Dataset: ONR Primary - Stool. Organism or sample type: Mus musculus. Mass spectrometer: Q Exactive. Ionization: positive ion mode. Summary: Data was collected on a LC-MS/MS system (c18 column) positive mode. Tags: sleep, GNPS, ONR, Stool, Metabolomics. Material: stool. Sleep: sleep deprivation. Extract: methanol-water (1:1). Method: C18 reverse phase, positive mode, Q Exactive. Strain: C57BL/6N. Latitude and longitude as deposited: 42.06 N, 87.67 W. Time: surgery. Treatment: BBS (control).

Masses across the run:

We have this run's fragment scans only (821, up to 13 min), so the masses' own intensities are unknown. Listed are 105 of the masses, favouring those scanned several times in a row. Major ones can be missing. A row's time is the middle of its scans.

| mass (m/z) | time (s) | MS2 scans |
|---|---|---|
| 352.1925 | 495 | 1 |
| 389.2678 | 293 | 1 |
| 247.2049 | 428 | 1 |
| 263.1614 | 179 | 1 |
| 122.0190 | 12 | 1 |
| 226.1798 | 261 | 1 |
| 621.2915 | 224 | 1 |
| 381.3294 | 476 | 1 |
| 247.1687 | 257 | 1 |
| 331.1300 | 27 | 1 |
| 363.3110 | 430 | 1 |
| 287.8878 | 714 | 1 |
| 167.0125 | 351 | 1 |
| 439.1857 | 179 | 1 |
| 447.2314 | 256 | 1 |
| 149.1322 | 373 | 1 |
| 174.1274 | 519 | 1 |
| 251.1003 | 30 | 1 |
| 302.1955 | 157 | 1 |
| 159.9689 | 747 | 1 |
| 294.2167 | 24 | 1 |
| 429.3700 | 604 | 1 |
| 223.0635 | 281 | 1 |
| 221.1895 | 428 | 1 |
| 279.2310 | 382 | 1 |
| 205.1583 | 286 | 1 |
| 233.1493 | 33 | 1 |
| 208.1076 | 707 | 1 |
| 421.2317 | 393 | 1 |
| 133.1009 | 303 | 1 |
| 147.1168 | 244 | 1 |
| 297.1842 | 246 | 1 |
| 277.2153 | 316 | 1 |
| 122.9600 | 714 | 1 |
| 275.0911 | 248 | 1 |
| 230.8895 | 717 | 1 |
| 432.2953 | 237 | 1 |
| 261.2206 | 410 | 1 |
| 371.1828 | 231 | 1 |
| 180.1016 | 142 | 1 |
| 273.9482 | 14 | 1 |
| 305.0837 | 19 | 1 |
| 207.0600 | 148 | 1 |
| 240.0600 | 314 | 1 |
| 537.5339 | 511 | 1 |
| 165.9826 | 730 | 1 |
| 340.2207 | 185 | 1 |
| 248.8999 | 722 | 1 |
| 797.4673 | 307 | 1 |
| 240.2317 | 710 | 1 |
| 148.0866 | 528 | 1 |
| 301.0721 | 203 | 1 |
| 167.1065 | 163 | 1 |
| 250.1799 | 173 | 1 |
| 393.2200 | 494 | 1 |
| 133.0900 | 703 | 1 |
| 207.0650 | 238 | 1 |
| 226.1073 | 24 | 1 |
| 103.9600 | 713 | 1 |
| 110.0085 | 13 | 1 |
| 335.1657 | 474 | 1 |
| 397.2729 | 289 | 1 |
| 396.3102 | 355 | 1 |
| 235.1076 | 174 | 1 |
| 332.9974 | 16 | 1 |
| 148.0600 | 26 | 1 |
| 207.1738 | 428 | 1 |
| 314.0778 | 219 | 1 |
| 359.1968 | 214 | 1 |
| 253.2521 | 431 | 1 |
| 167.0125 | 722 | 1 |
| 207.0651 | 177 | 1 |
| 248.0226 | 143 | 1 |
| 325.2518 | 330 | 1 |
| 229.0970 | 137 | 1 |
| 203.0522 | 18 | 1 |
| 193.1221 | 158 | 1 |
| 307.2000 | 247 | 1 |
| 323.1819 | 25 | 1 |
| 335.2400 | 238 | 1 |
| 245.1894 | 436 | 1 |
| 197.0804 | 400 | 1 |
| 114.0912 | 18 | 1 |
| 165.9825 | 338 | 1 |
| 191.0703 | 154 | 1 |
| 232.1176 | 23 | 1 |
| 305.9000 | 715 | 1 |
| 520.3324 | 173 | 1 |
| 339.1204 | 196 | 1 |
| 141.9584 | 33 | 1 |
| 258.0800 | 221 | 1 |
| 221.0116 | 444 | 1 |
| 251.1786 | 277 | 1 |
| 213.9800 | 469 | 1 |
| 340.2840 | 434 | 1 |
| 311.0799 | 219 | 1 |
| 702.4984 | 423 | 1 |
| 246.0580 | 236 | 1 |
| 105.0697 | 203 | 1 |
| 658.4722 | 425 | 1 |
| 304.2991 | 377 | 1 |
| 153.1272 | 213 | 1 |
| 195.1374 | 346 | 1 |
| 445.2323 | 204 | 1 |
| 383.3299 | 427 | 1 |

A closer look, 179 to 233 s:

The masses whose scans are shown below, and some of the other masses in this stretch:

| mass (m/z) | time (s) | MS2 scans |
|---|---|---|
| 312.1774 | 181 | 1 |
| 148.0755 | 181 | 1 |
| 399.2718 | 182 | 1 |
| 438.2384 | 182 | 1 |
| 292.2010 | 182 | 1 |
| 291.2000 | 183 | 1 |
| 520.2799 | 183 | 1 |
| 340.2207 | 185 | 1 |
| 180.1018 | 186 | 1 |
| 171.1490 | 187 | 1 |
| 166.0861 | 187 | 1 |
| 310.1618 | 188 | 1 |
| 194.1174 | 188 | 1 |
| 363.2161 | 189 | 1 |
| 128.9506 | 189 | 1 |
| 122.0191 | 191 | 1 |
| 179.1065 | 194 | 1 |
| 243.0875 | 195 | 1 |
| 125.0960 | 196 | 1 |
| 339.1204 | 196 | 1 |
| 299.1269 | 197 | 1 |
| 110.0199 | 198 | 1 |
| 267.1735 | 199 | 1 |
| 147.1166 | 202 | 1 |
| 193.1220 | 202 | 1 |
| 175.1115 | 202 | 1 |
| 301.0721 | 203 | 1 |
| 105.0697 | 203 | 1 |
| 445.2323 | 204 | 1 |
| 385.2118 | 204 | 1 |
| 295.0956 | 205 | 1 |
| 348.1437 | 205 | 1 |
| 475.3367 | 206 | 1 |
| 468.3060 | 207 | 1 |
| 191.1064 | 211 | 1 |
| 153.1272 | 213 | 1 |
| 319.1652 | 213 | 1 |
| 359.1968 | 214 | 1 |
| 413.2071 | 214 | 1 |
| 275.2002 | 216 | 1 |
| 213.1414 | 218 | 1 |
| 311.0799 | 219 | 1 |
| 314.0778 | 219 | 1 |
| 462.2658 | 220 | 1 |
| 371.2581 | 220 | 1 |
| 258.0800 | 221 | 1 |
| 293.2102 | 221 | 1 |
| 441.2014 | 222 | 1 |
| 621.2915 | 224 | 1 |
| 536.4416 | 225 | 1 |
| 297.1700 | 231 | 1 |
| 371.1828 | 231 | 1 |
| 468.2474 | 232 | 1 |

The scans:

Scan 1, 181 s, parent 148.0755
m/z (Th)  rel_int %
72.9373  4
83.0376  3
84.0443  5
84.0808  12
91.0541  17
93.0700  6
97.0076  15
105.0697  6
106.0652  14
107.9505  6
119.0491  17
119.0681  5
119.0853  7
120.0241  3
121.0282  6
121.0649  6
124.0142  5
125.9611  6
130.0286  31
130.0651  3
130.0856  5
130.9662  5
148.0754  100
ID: Ion formula probably C9H10NO+.

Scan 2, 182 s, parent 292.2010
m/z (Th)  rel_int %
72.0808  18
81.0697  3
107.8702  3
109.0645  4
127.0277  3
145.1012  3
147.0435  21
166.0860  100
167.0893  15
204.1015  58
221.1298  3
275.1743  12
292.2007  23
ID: The ion is C16H26N3O2+. (p = 0.99).
Annotated peaks: 72.0808 C4H10N+; 109.0645 C7H9O+; 147.0435 C9H7O2+; 166.0860 C9H12NO2+; 204.1015 C12H14NO2+; 275.1743 C16H23N2O2+; 292.2007 C16H26N3O2+ precursor

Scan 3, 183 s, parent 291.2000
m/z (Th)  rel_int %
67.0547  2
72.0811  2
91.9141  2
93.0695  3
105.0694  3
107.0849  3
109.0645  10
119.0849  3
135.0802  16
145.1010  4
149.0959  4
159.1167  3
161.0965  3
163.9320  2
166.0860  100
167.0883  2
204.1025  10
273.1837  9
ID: No formula scored well. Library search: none.

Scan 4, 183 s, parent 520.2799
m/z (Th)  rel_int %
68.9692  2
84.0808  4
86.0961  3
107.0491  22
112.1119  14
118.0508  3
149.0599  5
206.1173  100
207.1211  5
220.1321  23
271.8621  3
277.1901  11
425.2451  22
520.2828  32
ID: Ion formula probably C30H38N3O5+. This scan alone may not settle the call. (p = 0.81).
Annotated peaks: 107.0491 C7H7O+; 112.1119 C7H14N+; 149.0599 C9H9O2+; 206.1173 C12H16NO2+; 220.1321 C13H18NO2+; 277.1901 C16H25N2O2+; 425.2451 C28H31N3O+•; 520.2828 C30H38N3O5+ precursor

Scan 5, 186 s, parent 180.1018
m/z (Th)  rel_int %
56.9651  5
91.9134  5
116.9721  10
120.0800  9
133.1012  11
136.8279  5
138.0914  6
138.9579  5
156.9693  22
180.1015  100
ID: Ion formula probably C10H14NO2+.

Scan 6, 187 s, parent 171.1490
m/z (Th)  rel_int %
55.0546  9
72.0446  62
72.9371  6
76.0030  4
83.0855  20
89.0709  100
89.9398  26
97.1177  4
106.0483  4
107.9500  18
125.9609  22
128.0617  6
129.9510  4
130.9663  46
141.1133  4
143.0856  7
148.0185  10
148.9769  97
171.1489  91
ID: [M+H]+ of C9H18N2O; best candidate, uncertain: 3-Cyclohexyl-1,1-dimethylurea, CN(C)C(=O)NC1CCCCC1.

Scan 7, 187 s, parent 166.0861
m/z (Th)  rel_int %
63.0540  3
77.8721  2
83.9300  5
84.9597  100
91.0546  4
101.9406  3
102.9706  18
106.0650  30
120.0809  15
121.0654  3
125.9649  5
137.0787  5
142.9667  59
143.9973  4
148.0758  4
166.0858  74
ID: The ion is C9H12NO2+. Some main peaks are unassigned, so the spectrum may be mixed.

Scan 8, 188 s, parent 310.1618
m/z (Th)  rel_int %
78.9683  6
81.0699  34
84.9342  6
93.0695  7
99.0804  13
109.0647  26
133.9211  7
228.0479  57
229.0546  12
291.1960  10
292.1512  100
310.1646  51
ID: Losses from the precursor: H2O to 292.1512. By mass alone: 109.0647 C7H9O+, 99.0804 C6H11O+, 93.0695 C7H9+, 81.0699 C6H9+. No formula scored well. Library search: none.

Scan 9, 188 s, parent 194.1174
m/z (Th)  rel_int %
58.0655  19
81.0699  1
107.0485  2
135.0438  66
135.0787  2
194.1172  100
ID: C11H16NO2+; most likely C11H16NO2 as [M]+. No structure assigned. (p = 0.88).
Candidates for C11H16NO2 [M]+, with the chance of each: (4-carboxyphenyl)methyl-trimethylazanium, C[N+](C)(C)Cc1ccc(C(=O)O)cc1: 0.50; (3-carboxyphenyl)methyl-trimethylazanium, C[N+](C)(C)Cc1cccc(C(=O)O)c1: 0.06; none of these: 0.44
Annotated peaks: 58.0655 C3H8N+; 135.0438 C8H7O2+; 194.1172 C11H16NO2+ precursor

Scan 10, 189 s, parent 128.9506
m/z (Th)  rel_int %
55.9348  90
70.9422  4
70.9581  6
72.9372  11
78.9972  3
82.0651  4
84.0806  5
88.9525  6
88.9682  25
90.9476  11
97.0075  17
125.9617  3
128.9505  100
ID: Likely inorganic or metal-containing ion. (p = 0.80)

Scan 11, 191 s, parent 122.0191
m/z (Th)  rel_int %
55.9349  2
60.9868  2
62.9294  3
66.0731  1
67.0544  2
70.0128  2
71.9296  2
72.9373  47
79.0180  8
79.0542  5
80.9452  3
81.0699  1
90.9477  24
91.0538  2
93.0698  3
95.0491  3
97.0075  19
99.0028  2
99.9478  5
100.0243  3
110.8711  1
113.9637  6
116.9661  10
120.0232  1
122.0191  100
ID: No formula scored well. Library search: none.

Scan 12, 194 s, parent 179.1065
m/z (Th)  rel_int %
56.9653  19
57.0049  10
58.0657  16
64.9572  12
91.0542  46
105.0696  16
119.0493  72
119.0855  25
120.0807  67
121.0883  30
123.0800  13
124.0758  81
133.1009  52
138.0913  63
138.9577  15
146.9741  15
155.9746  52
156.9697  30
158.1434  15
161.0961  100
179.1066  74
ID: Losses from the precursor: H2O to 161.0961, CH2O2 to 133.1009, C2H4O2 to 119.0855. By mass alone: 138.0913 C8H12NO+, 133.1009 C10H13+, 124.0758 C7H10NO+, 120.0807 C8H10N+, 119.0855 C9H11+, 105.0696 C8H9+, 91.0542 C7H7+, 58.0657 C3H8N+. Commonly read as 120.0807 (phenylalanine immonium), 91.0542 (benzyl or tropylium), though other structures fit. No formula scored well. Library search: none.

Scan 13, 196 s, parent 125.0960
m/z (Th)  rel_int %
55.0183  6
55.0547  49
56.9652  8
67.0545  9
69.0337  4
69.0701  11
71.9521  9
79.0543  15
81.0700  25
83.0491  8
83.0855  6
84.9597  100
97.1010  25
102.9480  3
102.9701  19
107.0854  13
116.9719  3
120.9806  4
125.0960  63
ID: C8H13O+; most likely C8H12O as [M+H]+. No structure assigned. (p = 0.75).
Candidates for C8H12O [M+H]+, with the chance of each: 3,5-Dimethyl-2-cyclohexen-1-one, CC1=CC(=O)CC(C)C1: 0.04; 3,4-dimethylcyclohex-2-en-1-one, CC1=CC(=O)CCC1C: 0.04; 2,5-dimethylcyclohex-2-en-1-one, CC1=CCC(C)CC1=O: 0.04; none of these: 0.88
Annotated peaks: 55.0183 C3H3O+; 55.0547 C4H7+; 67.0545 C5H7+; 69.0701 C5H9+; 79.0543 C6H7+; 81.0700 C6H9+; 83.0491 C5H7O+; 83.0855 C6H11+; 97.1010 C7H13+; 107.0854 C8H11+; 125.0960 C8H13O+ precursor

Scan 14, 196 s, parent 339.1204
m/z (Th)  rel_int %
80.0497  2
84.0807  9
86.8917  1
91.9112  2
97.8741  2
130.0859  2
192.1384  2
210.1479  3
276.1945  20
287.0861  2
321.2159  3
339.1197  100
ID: By mass alone: 84.0807 C5H10N+, 80.0497 C5H6N+. Commonly read as 84.0807 (lysine or pipecolate immonium), though other structures fit. No formula scored well. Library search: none.

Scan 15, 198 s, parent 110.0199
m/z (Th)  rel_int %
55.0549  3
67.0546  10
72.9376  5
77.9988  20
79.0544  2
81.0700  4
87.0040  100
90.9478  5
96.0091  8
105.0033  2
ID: Likely inorganic or metal-containing ion. This scan alone may not settle the call. (p = 0.90)

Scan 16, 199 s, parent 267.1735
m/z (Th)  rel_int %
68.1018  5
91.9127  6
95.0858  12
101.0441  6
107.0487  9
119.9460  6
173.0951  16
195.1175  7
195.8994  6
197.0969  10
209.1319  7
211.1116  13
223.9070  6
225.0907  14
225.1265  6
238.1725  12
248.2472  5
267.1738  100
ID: Ion formula probably C19H23O+.

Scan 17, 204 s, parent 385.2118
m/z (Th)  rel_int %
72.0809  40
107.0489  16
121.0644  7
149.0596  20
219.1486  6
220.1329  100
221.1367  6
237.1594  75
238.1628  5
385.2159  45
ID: The ion is C22H29N2O4+. (p = 0.98).
Annotated peaks: 72.0809 C4H10N+; 107.0489 C7H7O+; 121.0644 C8H9O+; 149.0596 C9H9O2+; 219.1486 C13H19N2O+; 220.1329 C13H18NO2+; 237.1594 C13H21N2O2+; 385.2159 C22H29N2O4+ precursor

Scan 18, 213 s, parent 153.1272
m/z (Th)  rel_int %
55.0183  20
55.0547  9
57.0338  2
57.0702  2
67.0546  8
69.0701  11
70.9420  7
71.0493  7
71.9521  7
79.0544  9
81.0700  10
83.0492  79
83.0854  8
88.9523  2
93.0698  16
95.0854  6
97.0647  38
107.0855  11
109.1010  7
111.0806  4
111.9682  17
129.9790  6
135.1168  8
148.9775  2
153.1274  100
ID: The ion is C10H17O+. (p = 1.00).
Annotated peaks: 55.0183 C3H3O+; 55.0547 C4H7+; 67.0546 C5H7+; 69.0701 C5H9+; 71.0493 C4H7O+; 79.0544 C6H7+; 81.0700 C6H9+; 83.0492 C5H7O+; 83.0854 C6H11+; 93.0698 C7H9+; 95.0854 C7H11+; 97.0647 C6H9O+; 107.0855 C8H11+; 109.1010 C8H13+; 111.0806 C7H11O+; 135.1168 C10H15+; 153.1274 C10H17O+ precursor

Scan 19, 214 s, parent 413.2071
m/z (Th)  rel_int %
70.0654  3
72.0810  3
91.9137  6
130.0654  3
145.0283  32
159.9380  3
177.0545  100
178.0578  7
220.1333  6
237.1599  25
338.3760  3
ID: C23H29N2O5+; most likely C23H28N2O5 as [M+H]+. No structure assigned. (p = 0.91).
Candidates for C23H28N2O5 [M+H]+, with the chance of each: COc1cc(C=CC(=O)NCCCCNC(=O)CCc2ccc(O)cc2)ccc1O (in silico): 0.16; COc1cc(C=CC(=O)N(CCCCN)C(=O)CCc2ccc(O)cc2)ccc1O (in silico): 0.04; none of these: 0.80
Annotated peaks: 145.0283 C9H5O2+; 177.0545 C10H9O3+; 220.1333 C13H18NO2+; 237.1599 C13H21N2O2+

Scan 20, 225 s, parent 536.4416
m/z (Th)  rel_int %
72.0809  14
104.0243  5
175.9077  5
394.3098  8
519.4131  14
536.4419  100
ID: The ion is C31H58N3O4+. (p = 0.94).
Annotated peaks: 72.0809 C4H10N+; 519.4131 C31H55N2O4+; 536.4419 C31H58N3O4+ precursor

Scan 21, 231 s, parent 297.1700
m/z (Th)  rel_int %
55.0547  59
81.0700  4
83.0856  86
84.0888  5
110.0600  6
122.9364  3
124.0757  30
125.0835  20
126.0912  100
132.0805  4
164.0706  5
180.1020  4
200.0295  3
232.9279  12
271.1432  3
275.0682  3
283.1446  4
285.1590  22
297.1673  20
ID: Formula C17H20N4O ([M+H]+), rings plus double bonds: 10. No structure assigned.
Annotated peaks: 55.0547 C4H7+; 81.0700 C6H9+; 83.0856 C6H11+; 110.0600 C6H8NO+; 124.0757 C7H10NO+; 126.0912 C7H12NO+; 297.1673 C17H21N4O+ precursor

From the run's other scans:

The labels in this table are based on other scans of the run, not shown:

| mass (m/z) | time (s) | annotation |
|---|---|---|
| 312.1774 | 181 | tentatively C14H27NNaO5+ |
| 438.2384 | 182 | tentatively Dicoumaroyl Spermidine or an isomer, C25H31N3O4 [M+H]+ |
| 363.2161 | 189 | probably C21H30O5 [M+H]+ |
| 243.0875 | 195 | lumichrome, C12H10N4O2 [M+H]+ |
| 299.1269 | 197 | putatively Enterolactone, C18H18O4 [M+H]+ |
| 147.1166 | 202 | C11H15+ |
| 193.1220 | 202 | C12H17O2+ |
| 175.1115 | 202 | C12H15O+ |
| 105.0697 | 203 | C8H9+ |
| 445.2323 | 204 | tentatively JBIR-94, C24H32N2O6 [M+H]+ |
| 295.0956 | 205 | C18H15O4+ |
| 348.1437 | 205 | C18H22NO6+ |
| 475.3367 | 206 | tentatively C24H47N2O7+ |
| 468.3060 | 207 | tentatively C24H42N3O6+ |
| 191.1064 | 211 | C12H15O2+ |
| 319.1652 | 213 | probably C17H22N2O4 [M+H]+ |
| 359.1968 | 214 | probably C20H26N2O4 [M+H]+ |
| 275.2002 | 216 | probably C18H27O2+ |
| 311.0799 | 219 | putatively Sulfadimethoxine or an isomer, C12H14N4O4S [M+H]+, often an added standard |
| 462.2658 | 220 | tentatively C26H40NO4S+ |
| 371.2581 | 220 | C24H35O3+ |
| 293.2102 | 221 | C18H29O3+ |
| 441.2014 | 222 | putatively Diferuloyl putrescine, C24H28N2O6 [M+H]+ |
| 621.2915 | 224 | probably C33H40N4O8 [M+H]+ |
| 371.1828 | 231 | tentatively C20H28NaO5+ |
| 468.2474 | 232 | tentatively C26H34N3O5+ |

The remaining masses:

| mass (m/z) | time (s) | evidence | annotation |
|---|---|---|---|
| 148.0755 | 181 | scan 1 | tentatively C9H10NO+ |
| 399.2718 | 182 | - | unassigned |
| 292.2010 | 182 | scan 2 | C16H26N3O2+ |
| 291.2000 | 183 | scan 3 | unassigned |
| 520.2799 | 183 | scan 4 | tentatively C30H38N3O5+ |
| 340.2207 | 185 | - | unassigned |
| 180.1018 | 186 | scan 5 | tentatively C10H14NO2+ |
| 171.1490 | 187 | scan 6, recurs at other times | tentatively 3-Cyclohexyl-1,1-dimethylurea, C9H18N2O [M+H]+ (perhaps background, or a peak's tail) |
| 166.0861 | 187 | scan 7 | probably C9H12NO2+ (the spectrum may be mixed) |
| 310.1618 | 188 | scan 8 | unassigned |
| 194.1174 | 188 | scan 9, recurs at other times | probably C11H16NO2 [M]+ (perhaps background, or a peak's tail) |
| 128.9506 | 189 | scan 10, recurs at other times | probably an inorganic or metal-containing ion (perhaps background, or a peak's tail) |
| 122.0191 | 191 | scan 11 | unassigned |
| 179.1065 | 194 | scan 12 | unassigned |
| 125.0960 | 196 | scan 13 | probably C8H12O [M+H]+ |
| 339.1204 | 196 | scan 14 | unassigned |
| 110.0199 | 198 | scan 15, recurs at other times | probably an inorganic or metal-containing ion (perhaps background, or a peak's tail) |
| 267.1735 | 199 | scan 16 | tentatively C19H23O+ |
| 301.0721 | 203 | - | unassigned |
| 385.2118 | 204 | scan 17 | C22H29N2O4+ |
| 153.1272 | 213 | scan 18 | C10H17O+ |
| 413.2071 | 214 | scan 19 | probably C23H28N2O5 [M+H]+ |
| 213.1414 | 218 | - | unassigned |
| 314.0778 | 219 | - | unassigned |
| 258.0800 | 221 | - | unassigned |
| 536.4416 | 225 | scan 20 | C31H58N3O4+ |
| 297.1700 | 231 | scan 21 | probably C17H20N4O [M+H]+ |